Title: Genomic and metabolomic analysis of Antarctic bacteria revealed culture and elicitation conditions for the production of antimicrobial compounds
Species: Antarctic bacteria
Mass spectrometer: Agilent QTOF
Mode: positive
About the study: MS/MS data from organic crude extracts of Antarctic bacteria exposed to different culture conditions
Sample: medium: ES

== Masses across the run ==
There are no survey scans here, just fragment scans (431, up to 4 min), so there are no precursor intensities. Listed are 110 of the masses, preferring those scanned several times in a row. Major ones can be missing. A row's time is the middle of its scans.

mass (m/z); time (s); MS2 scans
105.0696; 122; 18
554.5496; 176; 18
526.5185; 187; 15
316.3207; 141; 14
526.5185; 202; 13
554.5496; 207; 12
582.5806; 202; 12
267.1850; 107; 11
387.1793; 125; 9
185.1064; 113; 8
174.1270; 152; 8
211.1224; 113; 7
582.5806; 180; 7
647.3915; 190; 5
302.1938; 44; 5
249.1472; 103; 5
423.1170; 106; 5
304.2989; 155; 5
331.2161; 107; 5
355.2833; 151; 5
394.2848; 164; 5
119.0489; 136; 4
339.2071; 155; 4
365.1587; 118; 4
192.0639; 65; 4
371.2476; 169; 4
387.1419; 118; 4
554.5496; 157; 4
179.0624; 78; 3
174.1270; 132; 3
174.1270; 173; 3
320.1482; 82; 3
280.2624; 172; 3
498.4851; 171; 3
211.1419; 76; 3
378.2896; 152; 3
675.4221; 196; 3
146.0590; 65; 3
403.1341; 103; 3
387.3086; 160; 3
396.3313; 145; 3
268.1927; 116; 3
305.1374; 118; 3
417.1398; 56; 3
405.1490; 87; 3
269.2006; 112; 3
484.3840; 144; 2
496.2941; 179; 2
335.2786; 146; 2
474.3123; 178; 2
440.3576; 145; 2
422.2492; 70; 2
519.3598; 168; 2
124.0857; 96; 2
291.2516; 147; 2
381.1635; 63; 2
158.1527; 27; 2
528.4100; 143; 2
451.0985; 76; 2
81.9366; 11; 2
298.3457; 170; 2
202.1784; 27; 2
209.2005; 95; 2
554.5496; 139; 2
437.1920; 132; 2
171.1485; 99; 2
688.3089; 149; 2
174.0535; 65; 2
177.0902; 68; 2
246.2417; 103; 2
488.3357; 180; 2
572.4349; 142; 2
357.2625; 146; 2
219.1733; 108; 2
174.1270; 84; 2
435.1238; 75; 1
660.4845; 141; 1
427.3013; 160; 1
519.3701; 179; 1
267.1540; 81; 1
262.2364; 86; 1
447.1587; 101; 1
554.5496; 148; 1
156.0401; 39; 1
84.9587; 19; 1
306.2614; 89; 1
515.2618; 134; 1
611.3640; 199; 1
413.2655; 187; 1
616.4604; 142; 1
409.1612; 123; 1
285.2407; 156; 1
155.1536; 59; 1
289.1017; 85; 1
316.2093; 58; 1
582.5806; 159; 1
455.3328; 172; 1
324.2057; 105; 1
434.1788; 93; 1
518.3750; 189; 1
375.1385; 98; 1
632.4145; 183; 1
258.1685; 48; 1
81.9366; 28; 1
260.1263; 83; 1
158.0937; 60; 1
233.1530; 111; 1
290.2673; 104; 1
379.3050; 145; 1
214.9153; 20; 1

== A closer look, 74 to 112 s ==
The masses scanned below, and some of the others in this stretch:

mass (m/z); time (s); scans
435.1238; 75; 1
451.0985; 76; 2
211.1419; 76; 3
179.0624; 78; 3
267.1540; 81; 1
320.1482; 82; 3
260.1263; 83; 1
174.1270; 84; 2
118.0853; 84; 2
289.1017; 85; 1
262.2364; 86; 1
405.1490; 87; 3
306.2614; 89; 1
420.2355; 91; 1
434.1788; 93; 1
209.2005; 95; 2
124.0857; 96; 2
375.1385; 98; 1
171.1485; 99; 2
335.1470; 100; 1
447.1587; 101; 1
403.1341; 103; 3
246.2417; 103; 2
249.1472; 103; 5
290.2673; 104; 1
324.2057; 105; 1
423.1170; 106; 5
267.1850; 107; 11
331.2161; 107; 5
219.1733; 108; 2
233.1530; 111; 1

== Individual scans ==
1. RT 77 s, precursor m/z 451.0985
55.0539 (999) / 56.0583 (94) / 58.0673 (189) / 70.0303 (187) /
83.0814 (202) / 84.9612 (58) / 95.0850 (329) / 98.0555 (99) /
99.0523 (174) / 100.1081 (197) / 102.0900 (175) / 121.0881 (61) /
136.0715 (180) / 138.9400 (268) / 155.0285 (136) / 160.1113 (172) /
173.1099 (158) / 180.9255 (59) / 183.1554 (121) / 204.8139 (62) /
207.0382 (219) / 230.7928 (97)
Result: Fragments with one fitting formula: 55.0539 C4H7+. No formula scored well. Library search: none.

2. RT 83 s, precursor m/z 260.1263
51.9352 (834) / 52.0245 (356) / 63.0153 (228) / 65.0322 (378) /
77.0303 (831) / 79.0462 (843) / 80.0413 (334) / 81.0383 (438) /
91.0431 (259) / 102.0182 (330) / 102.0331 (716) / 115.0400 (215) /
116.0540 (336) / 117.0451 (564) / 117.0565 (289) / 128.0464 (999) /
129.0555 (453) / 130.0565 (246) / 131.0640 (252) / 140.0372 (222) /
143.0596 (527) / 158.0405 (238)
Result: Tentative composition C15H18NO3+. This scan alone may not settle the call. Some main peaks are unassigned, so the spectrum may be mixed.

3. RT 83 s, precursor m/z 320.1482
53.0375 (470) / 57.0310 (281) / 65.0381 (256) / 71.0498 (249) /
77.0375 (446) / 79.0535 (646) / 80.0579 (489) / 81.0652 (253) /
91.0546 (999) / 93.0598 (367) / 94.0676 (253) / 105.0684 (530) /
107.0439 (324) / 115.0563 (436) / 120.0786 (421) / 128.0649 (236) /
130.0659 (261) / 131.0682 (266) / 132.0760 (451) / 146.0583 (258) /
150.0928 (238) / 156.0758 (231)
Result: Tentative composition C17H22NO5+.

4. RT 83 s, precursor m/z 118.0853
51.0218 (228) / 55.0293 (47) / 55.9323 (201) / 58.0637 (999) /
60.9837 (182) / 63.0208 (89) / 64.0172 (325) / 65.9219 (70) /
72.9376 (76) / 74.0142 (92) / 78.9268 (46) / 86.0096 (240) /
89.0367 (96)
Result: Neutral losses: C2H4O2 to 58.0637. Composition C5H12NO2+; not identified further. This scan alone may not settle the call.

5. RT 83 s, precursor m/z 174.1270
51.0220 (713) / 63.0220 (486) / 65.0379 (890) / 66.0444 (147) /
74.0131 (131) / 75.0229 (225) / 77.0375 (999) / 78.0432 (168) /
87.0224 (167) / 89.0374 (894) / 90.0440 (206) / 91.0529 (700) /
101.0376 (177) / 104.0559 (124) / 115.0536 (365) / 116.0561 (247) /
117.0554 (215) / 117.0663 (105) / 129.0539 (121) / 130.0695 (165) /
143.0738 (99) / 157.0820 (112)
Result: Neutral losses: C3H9N to 115.0536. Tentatively 2,2,4-Trimethyl-1,2-dihydroquinoline, CC1=CC(C)(C)Nc2ccccc21 (C12H15N, [M+H]+).
Chance of each structure for C12H15N [M+H]+:
2,2,4-Trimethyl-1,2-dihydroquinoline, CC1=CC(C)(C)Nc2ccccc21: 55%
not listed: 45%

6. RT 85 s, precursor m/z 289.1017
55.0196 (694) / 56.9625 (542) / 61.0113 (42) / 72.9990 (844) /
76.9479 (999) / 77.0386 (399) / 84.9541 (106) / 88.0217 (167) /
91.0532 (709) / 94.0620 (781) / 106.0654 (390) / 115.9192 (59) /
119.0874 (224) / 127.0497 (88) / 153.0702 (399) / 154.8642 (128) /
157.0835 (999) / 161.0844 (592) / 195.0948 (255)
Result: Fragments with one fitting formula: 106.0654 C7H8N+, 77.0386 C6H5+. No formula scored well. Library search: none.

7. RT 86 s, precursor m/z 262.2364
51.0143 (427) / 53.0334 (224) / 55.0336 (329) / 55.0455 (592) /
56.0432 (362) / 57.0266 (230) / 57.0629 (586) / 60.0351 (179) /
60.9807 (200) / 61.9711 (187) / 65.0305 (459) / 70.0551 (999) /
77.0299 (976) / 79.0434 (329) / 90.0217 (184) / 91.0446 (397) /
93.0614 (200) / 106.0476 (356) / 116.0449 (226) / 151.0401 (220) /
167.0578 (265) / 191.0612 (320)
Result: Tentative composition C14H32NO3+. This scan alone may not settle the call. Some main peaks are unassigned, so the spectrum may be mixed.

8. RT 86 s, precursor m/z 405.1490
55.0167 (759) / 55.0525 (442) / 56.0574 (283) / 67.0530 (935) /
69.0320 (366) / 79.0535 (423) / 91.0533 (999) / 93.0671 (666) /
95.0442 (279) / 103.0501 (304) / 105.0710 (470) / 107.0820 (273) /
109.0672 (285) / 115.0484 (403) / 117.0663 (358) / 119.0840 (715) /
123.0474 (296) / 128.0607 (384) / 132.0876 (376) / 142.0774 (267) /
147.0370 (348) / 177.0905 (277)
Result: Fragments with one fitting formula: 115.0484 C4H7N2O2+, 55.0525 C4H7+, 55.0167 C3H3O+. No formula scored well. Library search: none.

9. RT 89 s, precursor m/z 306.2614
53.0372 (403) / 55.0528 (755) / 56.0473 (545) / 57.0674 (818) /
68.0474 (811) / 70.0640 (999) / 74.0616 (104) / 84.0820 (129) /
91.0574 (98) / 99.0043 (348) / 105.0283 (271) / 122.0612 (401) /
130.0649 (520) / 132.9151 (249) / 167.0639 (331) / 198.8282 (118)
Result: Tentative composition C16H36NO4+. This scan alone may not settle the call.

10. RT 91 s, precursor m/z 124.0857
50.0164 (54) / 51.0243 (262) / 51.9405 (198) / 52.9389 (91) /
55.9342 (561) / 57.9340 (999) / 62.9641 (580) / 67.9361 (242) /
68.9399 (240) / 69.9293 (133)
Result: Reads as inorganic or metal-containing ion.

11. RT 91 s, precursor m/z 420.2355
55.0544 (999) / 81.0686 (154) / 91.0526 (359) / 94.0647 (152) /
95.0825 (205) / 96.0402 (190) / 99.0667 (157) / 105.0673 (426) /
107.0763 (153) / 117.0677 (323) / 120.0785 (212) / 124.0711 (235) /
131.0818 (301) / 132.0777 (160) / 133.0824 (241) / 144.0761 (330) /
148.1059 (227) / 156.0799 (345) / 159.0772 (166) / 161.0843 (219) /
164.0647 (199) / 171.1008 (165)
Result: Fragments with one fitting formula: 148.1059 C5H14N3O2+, 55.0544 C4H7+. No formula scored well. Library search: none.

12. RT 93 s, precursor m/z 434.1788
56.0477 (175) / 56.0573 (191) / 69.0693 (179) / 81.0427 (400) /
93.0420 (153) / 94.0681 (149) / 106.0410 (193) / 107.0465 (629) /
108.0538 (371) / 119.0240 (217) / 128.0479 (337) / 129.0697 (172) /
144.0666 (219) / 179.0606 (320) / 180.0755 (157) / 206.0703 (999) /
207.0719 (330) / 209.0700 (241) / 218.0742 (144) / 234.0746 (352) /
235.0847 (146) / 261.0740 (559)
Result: Fragments with one fitting formula: 129.0697 C10H9+, 69.0693 C5H9+, 56.0477 C3H6N+. No formula scored well. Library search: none.

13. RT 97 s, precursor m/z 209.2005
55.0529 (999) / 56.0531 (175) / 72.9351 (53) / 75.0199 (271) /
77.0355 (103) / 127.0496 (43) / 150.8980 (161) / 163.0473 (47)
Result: Tentative composition C13H25N2+.
Chance of each structure for C13H24N2 [M+H]+:
C1=CC(CCCC2CCNCC2)CCN1 (in silico): 12%
not listed: 88%

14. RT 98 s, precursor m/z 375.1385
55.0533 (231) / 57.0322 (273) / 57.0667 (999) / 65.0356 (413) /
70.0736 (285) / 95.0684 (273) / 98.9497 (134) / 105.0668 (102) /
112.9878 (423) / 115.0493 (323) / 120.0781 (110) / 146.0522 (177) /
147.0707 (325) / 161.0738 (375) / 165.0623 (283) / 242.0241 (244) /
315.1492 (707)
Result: Fragments with one fitting formula: 57.0322 C3H5O+, 55.0533 C4H7+. No formula scored well. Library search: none.

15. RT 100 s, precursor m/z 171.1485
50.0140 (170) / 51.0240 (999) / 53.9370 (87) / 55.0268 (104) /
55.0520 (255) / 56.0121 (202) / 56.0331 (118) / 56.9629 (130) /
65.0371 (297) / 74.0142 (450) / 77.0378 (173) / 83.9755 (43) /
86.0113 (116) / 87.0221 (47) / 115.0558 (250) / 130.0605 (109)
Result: Ion C9H19N2O+, likely [M+H]+ of C9H18N2O; structure open. This scan alone may not settle the call.

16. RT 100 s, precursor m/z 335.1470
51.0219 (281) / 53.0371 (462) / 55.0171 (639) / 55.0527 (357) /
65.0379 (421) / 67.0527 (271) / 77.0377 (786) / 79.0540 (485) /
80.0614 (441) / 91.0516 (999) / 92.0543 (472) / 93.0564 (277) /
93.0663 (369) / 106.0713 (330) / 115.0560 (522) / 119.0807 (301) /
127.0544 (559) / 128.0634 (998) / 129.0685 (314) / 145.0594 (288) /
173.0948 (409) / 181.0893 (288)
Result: Neutral losses: C6H10O5 to 173.0948. Tentative composition C18H23O6+.

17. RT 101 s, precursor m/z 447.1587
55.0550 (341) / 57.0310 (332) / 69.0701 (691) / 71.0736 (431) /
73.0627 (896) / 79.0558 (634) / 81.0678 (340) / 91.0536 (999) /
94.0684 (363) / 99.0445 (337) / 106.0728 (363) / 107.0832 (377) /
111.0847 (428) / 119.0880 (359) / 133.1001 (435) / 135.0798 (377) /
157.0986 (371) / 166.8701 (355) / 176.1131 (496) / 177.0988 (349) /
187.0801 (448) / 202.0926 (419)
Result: Fragments with one fitting formula: 69.0701 C5H9+, 55.0550 C4H7+. No formula scored well. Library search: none.

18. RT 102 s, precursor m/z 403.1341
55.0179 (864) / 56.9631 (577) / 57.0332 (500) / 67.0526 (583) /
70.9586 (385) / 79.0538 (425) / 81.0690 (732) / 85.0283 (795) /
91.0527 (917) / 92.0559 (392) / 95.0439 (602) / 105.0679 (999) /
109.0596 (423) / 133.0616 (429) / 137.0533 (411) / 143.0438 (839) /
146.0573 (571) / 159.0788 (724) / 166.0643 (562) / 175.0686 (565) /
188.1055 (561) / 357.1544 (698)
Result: Tentative composition C19H24NaO8+. This scan alone may not settle the call.

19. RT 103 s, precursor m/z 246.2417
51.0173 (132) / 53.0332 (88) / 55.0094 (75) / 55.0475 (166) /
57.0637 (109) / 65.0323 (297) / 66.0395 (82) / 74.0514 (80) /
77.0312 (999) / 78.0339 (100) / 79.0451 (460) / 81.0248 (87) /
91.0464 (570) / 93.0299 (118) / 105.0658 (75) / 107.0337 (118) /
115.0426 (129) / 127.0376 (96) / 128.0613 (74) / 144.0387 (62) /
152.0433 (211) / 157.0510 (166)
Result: Composition C14H32NO2+; not identified further. This scan alone may not settle the call. Some main peaks are unassigned, so the spectrum may be mixed.

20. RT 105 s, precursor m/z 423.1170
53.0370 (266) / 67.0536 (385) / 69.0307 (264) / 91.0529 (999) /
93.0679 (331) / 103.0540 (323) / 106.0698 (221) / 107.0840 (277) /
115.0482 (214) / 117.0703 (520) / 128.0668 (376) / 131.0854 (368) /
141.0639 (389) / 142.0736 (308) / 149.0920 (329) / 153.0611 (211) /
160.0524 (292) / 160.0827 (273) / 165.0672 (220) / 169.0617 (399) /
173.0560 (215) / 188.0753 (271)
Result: Fragments with one fitting formula: 131.0854 C10H11+, 117.0703 C9H9+, 115.0482 C4H7N2O2+, 103.0540 C8H7+. No formula scored well. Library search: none.

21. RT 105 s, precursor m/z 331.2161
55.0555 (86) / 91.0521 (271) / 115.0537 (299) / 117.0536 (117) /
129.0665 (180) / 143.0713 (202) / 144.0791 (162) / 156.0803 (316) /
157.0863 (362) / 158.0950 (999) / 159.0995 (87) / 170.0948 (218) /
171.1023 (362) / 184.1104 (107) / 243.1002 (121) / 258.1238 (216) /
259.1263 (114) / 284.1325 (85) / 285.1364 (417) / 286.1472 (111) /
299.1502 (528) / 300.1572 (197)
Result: Tentatively CN1C(=CC2=[N+](C)c3ccccc3C2(C)C)C(C)(C)c2ccccc21 (C23H27N2, [M]+).
Chance of each structure for C23H27N2 [M]+:
CN1C(=CC2=[N+](C)c3ccccc3C2(C)C)C(C)(C)c2ccccc21: 60%
not listed: 40%

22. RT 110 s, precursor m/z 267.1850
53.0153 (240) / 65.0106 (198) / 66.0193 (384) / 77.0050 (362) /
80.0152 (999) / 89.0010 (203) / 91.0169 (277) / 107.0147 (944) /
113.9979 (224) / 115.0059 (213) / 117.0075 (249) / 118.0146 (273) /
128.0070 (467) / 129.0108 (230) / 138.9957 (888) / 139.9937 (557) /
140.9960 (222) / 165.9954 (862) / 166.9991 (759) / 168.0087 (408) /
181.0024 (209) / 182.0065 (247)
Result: Tentative composition C18H23N2+. This scan alone may not settle the call. Some main peaks are unassigned, so the spectrum may be mixed.

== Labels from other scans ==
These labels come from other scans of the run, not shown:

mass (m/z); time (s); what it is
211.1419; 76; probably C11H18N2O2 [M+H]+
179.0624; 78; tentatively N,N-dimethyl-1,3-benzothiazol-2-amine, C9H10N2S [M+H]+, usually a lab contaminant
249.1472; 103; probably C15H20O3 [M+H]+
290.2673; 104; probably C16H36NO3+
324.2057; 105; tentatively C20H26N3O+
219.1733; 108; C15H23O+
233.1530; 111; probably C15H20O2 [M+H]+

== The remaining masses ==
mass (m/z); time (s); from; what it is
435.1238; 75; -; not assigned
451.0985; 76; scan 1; not assigned
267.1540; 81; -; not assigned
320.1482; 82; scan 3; tentatively C17H22NO5+
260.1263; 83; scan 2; tentatively C15H18NO3+ (the spectrum may be mixed)
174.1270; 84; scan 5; tentatively 2,2,4-Trimethyl-1,2-dihydroquinoline, C12H15N [M+H]+, usually a lab contaminant
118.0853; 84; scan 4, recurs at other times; probably C5H12NO2+ (perhaps background, or a peak's tail)
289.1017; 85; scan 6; not assigned
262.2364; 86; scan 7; tentatively C14H32NO3+ (the spectrum may be mixed)
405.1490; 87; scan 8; not assigned
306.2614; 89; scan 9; tentatively C16H36NO4+
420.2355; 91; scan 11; not assigned
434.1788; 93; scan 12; not assigned
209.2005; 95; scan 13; tentatively C13H25N2+
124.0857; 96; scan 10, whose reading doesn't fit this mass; not assigned
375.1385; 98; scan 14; not assigned
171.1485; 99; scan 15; probably C9H18N2O [M+H]+
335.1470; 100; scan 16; tentatively C18H23O6+
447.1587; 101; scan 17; not assigned
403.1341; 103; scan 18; tentatively C19H24NaO8+
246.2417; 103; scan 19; probably C14H32NO2+ (the spectrum may be mixed)
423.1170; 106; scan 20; not assigned
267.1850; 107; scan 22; tentatively C18H23N2+ (the spectrum may be mixed)
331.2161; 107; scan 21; tentatively CN1C(=CC2=[N+](C)c3ccccc3C2(C)C)C(C)(C)c2ccccc21, C23H27N2 [M]+, usually a lab contaminant